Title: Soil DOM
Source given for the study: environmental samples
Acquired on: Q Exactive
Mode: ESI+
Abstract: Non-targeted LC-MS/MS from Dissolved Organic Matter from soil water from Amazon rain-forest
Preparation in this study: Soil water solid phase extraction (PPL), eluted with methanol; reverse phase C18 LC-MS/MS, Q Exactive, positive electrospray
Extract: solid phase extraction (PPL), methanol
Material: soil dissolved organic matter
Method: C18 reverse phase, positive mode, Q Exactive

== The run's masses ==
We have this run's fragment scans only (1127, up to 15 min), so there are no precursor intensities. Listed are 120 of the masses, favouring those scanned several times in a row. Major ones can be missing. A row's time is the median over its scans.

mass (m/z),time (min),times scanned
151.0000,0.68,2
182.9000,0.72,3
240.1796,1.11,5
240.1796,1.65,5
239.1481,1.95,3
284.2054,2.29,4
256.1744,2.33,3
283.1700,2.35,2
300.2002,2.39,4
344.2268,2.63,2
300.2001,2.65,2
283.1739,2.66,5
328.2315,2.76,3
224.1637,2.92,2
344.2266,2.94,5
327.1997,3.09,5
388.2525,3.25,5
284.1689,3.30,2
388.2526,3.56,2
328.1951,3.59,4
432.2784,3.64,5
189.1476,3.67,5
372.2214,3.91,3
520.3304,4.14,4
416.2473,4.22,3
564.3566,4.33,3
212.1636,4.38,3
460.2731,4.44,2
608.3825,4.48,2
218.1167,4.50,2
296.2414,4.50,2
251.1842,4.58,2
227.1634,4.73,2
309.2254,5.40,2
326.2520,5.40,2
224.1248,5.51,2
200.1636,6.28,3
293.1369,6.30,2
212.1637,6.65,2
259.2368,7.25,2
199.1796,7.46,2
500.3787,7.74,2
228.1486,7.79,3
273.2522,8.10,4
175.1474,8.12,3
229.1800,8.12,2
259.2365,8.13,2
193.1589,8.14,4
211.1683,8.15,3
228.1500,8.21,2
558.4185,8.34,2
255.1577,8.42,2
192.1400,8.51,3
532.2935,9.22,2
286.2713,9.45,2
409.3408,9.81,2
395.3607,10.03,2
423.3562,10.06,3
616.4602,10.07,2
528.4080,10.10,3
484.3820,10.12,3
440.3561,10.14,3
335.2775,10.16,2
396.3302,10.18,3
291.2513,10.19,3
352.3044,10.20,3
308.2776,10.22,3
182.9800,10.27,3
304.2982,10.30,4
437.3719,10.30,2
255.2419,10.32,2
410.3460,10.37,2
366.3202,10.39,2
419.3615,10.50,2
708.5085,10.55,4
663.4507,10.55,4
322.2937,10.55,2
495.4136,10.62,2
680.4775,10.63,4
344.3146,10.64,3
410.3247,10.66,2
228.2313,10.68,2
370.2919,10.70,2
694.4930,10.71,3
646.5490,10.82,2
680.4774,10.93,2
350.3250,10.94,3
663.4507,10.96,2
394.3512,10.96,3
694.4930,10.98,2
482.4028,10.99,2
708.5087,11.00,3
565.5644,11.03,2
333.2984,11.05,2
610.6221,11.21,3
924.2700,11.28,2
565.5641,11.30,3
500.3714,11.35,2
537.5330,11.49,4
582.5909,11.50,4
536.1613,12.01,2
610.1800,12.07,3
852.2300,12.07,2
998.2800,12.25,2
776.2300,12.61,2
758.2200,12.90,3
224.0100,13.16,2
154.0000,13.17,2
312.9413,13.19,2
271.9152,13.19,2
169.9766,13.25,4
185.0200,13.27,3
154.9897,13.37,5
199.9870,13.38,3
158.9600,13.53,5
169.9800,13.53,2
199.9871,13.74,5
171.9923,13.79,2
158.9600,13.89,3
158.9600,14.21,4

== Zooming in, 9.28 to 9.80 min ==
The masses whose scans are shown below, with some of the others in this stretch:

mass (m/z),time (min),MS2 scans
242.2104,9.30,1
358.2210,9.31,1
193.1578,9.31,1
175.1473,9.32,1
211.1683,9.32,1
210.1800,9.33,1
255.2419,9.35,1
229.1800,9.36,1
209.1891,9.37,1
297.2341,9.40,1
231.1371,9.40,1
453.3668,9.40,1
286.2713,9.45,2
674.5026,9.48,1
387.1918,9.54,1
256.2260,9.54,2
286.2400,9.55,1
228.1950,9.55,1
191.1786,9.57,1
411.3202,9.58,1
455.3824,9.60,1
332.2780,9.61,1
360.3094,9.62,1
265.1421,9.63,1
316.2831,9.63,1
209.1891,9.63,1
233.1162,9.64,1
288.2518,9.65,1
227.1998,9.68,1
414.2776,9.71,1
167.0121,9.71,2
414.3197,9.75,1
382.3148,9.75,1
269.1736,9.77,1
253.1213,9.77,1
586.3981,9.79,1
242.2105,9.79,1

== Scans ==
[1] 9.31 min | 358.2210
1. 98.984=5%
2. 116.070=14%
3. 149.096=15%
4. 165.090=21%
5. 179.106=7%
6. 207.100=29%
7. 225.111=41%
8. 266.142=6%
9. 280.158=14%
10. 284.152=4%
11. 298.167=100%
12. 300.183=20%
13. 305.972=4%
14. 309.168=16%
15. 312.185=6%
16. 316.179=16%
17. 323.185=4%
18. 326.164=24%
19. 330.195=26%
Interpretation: Ion C18H32NO6+, likely [M+NH4]+ of C18H28O6; structure open.

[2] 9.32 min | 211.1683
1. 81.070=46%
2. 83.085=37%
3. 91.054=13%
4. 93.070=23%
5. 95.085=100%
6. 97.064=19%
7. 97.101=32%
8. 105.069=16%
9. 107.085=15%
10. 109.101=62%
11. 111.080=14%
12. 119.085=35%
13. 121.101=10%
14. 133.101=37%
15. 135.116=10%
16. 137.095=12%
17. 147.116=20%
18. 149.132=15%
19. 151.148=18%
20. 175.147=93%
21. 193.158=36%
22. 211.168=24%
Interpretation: Probably FA 13:1;O, C13H24O3, as [M+H-H2O]+.
Annotated peaks:
211.168 C13H23O2+ (precursor)
193.158 C13H21O+ (loss of H2O)
175.147 C13H19+ (loss of 2 H2O)
151.148 C11H19+ (loss of C2H4O2)
149.132 C11H17+ (loss of C2H6O2)
147.116 C11H15+
137.095 C9H13O+ (loss of C4H10O)
135.116 C10H15+ (loss of C3H8O2)
133.101 C10H13+
121.101 C9H13+ (loss of C4H10O2)
111.080 C7H11O+
109.101 C8H13+
107.085 C8H11+
105.069 C8H9+
97.101 C7H13+
97.064 C6H9O+
95.085 C7H11+
93.070 C7H9+
91.054 C7H7+
83.085 C6H11+
81.070 C6H9+

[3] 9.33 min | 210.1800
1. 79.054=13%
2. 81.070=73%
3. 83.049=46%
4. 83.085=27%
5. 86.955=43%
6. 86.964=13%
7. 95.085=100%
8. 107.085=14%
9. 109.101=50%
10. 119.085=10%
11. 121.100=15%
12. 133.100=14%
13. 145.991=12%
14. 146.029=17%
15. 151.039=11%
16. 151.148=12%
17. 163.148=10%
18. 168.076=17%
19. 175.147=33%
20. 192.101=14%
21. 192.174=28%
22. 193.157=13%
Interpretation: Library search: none. No confident formula.

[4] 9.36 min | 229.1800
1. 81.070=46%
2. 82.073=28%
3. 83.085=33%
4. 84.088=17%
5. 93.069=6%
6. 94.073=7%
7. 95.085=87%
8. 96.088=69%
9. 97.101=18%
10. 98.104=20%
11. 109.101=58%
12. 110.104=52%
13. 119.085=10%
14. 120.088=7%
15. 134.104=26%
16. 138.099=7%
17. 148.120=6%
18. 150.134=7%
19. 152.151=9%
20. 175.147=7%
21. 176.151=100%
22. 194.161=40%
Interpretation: Ion C13H25O3+, likely [M+H]+ of C13H24O3; structure open. Some main peaks are unassigned, so the spectrum may be mixed.

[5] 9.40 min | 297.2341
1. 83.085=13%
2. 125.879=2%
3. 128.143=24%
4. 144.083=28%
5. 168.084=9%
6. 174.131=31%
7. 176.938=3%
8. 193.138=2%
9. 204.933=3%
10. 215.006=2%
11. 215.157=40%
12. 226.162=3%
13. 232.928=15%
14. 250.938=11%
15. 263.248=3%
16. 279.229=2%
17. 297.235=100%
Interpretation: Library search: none. Candidate ion formulas, none certain: C17H33N2S+, score 0.37. By mass alone: 128.143 C8H18N+, 83.085 C6H11+.

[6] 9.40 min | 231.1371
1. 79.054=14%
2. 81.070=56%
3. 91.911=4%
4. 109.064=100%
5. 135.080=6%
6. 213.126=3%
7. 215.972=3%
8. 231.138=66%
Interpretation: Composition C15H19O2+; not identified further.
Annotated peaks:
231.138 C15H19O2+ (precursor)
135.080 C9H11O+ (loss of C6H8O)
109.064 C7H9O+
81.070 C6H9+
79.054 C6H7+

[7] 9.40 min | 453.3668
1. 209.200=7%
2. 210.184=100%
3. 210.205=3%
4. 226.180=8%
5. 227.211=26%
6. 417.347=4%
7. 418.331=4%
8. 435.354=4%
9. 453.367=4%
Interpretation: Tentative composition C26H49N2O4+.
Annotated peaks:
453.367 C26H49N2O4+ (precursor)
227.211 C13H27N2O+
226.180 C13H24NO2+
210.184 C13H24NO+
209.200 C13H25N2+

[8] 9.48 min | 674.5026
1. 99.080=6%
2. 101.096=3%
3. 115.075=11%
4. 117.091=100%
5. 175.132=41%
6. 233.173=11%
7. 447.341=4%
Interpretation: Likely PPG (11), CC(O)COC(C)COC(C)COC(C)COC(C)COC(C)COC(C)COC(C)COC(C)COC(C)COC(C)CO (C33H68O12, [M+NH4]+). Class: Organooxygen compounds.
Annotated peaks:
233.173 C12H25O4+
175.132 C9H19O3+
117.091 C6H13O2+
115.075 C6H11O2+
99.080 C6H11O+
Chance of each structure for C33H68O12 [M+NH4]+:
PPG (11), CC(O)COC(C)COC(C)COC(C)COC(C)COC(C)COC(C)COC(C)COC(C)COC(C)COC(C)CO: 0.71
none of these: 0.29

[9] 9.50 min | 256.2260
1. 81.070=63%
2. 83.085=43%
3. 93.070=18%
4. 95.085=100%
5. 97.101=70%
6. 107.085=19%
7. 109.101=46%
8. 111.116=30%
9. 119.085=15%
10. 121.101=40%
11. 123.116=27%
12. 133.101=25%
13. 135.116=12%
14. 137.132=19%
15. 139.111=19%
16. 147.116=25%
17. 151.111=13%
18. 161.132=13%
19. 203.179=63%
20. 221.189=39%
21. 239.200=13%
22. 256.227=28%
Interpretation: Composition C15H30NO2+; not identified further.
Annotated peaks:
256.227 C15H30NO2+ (precursor)
239.200 C15H27O2+ (loss of NH3)
221.189 C15H25O+ (loss of H2O + NH3)
203.179 C15H23+ (loss of 2 H2O + NH3)
161.132 C12H17+
139.111 C9H15O+
137.132 C10H17+
135.116 C10H15+
133.101 C10H13+
123.116 C9H15+
121.101 C9H13+
119.085 C9H11+
111.116 C8H15+
109.101 C8H13+
107.085 C8H11+
97.101 C7H13+
95.085 C7H11+
93.070 C7H9+
83.085 C6H11+
81.070 C6H9+

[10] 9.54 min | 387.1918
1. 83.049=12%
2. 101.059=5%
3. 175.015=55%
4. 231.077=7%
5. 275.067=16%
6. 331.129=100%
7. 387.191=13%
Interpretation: Tentative composition C21H27N2O5+.

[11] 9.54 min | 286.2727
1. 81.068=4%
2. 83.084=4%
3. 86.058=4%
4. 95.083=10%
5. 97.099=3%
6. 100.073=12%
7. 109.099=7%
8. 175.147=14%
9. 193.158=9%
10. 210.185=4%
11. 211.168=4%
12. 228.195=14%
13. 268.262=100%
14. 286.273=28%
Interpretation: Composition C17H36NO2+; not identified further. A better scan would help confirm this.
Annotated peaks:
286.273 C17H36NO2+ (precursor)
268.262 C17H34NO+ (loss of H2O)
228.195 C13H26NO2+ (loss of C4H10)

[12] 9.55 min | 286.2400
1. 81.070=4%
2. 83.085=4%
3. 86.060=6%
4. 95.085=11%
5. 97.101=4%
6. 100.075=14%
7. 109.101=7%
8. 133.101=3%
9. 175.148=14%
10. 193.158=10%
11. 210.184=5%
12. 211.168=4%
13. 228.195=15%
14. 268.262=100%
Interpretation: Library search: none. No confident formula. By mass alone: 86.060 C4H8NO+.

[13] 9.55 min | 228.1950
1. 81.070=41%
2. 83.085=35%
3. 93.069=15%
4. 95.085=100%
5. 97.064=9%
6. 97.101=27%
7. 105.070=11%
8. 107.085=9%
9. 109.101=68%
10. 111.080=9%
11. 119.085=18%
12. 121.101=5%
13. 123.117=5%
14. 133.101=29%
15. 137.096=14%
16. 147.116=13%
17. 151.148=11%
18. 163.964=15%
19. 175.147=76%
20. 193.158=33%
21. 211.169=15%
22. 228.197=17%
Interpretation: Composition C13H26NO2+; not identified further.
Annotated peaks:
228.197 C13H26NO2+ (precursor)
211.169 C13H23O2+ (loss of NH3)
193.158 C13H21O+ (loss of H2O + NH3)
175.147 C13H19+ (loss of 2 H2O + NH3)
151.148 C11H19+ (loss of C2H7NO2)
147.116 C11H15+
133.101 C10H13+
123.117 C9H15+
121.101 C9H13+
119.085 C9H11+
111.080 C7H11O+
109.101 C8H13+
107.085 C8H11+
105.070 C8H9+
97.101 C7H13+
97.064 C6H9O+
95.085 C7H11+
93.069 C7H9+
83.085 C6H11+
81.070 C6H9+

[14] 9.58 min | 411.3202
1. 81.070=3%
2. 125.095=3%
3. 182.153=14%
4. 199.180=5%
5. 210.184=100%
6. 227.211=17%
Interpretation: Composition C23H43N2O4+; not identified further.
Annotated peaks:
227.211 C13H27N2O+
210.184 C13H24NO+
199.180 C11H23N2O+
182.153 C11H20NO+

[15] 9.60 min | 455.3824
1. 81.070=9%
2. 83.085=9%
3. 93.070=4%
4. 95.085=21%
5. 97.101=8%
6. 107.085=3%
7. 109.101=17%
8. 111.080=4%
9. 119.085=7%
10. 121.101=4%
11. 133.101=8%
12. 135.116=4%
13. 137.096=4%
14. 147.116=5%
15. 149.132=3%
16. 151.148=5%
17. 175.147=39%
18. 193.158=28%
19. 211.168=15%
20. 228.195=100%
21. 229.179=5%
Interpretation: Tentative composition C26H51N2O4+.
Annotated peaks:
229.179 C13H25O3+
228.195 C13H26NO2+
211.168 C13H23O2+
193.158 C13H21O+
175.147 C13H19+
151.148 C11H19+
147.116 C11H15+
137.096 C9H13O+
133.101 C10H13+
119.085 C9H11+
109.101 C8H13+
97.101 C7H13+
95.085 C7H11+
83.085 C6H11+
81.070 C6H9+

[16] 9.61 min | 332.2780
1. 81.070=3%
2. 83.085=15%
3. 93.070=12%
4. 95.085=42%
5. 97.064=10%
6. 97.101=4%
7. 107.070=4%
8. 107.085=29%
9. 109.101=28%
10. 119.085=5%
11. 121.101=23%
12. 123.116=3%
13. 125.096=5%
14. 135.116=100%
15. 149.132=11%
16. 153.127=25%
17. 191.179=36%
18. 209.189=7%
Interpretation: Ion C18H38NO4+, likely [M+NH4]+ of C18H34O4; structure open.
Annotated peaks:
153.127 C10H17O+
149.132 C11H17+
135.116 C10H15+
125.096 C8H13O+
121.101 C9H13+
119.085 C9H11+
109.101 C8H13+
107.085 C8H11+
107.070 C4H11O3+
97.064 C6H9O+
95.085 C7H11+
93.070 C7H9+
83.085 C6H11+
Chance of each structure for C18H34O4 [M+NH4]+:
CC(C)CC(C)(C#CC(C)(CC(C)C)OCCO)OCCO: 0.29
none of these: 0.71

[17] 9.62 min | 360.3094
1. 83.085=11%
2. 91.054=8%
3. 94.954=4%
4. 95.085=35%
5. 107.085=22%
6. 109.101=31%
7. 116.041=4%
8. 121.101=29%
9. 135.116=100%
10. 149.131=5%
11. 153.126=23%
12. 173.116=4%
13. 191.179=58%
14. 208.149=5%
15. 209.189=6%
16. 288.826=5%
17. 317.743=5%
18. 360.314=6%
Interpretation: Tentative composition C20H42NO4+.
Annotated peaks:
191.179 C14H23+
173.116 C9H17O3+
153.126 C10H17O+
149.131 C11H17+
135.116 C10H15+
121.101 C9H13+
109.101 C8H13+
107.085 C8H11+
95.085 C7H11+
91.054 C7H7+
83.085 C6H11+
Chance of each structure for C20H38O4 [M+NH4]+:
3-hexanoyloxytetradecanoic acid, CCCCCCCCCCCC(CC(=O)O)OC(=O)CCCCC: 0.06
8-hexanoyloxytetradecanoic acid, CCCCCCC(CCCCCCC(=O)O)OC(=O)CCCCC: 0.04
none of these: 0.90

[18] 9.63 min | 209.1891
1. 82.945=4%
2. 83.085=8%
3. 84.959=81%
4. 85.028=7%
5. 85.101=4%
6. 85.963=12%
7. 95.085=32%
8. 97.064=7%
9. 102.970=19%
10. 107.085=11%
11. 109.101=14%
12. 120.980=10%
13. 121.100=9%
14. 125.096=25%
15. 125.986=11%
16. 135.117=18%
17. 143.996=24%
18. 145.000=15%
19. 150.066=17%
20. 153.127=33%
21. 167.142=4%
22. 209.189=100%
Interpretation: Composition C14H25O+; not identified further.

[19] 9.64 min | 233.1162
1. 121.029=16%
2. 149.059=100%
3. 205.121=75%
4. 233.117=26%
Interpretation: Composition C14H17O3+; not identified further. Class: Organooxygen compounds.
Annotated peaks:
233.117 C14H17O3+ (precursor)
205.121 C13H17O2+ (loss of CO)
149.059 C9H9O2+ (loss of C5H8O)

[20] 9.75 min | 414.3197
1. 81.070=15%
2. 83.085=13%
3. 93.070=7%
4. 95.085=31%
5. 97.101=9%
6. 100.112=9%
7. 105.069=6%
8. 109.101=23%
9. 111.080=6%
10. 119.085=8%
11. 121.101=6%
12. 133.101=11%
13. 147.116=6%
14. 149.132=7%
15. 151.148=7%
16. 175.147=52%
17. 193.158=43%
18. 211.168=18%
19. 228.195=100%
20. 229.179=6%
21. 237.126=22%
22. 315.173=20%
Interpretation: Tentative composition C23H44NO5+.
Annotated peaks:
229.179 C13H25O3+
228.195 C13H26NO2+
211.168 C13H23O2+
193.158 C13H21O+
175.147 C13H19+
151.148 C11H19+
149.132 C11H17+
147.116 C11H15+
133.101 C10H13+
121.101 C9H13+
119.085 C9H11+
111.080 C7H11O+
109.101 C8H13+
105.069 C8H9+
100.112 C6H14N+
97.101 C7H13+
95.085 C7H11+
93.070 C7H9+
83.085 C6H11+
81.070 C6H9+

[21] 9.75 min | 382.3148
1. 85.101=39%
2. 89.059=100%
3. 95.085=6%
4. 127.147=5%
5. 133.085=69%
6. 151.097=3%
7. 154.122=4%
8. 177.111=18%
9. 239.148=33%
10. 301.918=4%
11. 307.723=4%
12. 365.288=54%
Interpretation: Ion C19H44NO6+, likely [M+NH4]+ of C19H40O6; structure open. Class: Organooxygen compounds.
Annotated peaks:
365.288 C19H41O6+ (loss of NH3)
239.148 C10H23O6+
177.111 C8H17O4+
154.122 C9H16NO+
133.085 C6H13O3+
127.147 C9H19+
95.085 C7H11+
89.059 C4H9O2+
85.101 C6H13+

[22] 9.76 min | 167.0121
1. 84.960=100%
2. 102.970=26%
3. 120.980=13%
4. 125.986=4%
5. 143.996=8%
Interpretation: Likely inorganic or metal-containing ion.

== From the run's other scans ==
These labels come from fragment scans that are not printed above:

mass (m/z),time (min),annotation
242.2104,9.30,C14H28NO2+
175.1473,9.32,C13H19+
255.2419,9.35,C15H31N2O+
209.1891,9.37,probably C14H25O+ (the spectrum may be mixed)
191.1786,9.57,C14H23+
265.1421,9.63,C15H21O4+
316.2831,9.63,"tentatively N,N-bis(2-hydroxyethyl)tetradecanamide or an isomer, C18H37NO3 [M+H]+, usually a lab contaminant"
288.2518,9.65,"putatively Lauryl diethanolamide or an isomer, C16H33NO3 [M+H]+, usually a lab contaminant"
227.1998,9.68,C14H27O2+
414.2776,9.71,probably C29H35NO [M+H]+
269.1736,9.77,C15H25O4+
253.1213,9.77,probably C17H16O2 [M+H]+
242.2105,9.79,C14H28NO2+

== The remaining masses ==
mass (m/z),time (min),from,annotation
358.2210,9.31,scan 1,probably C18H28O6 [M+NH4]+
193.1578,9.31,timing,probably [M+H-2H2O]+ of the molecule that gives 211.1683 (likely FA 13:1;O)
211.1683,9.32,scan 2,"likely FA 13:1;O, C13H24O3 [M+H-H2O]+"
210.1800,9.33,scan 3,not assigned
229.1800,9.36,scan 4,probably C13H24O3 [M+H]+ (the spectrum may be mixed)
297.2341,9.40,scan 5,not assigned
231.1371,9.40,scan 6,C15H19O2+
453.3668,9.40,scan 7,tentatively C26H49N2O4+
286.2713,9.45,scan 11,probably C17H36NO2+
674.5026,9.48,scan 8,"likely PPG (11), C33H68O12 [M+NH4]+, usually a lab contaminant"
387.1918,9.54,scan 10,tentatively C21H27N2O5+
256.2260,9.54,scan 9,C15H30NO2+
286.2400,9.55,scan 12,not assigned
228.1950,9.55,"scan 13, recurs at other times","C13H26NO2+ (perhaps background, or a peak's tail)"
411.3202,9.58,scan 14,C23H43N2O4+
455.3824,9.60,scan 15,tentatively C26H51N2O4+
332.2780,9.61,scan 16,probably C18H34O4 [M+NH4]+
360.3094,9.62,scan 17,tentatively C20H42NO4+
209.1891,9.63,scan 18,probably C14H25O+
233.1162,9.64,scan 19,C14H17O3+
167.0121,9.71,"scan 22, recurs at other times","probably an inorganic or metal-containing ion (perhaps background, or a peak's tail)"
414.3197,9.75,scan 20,tentatively C23H44NO5+
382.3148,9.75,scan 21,probably C19H40O6 [M+NH4]+
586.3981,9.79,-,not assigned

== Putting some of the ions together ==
- At 9.32 min, 2 masses probably come from one molecule, likely FA 13:1;O (C13H24O3): 211.1683 [M+H-H2O]+ and 193.1578 [M+H-2H2O]+.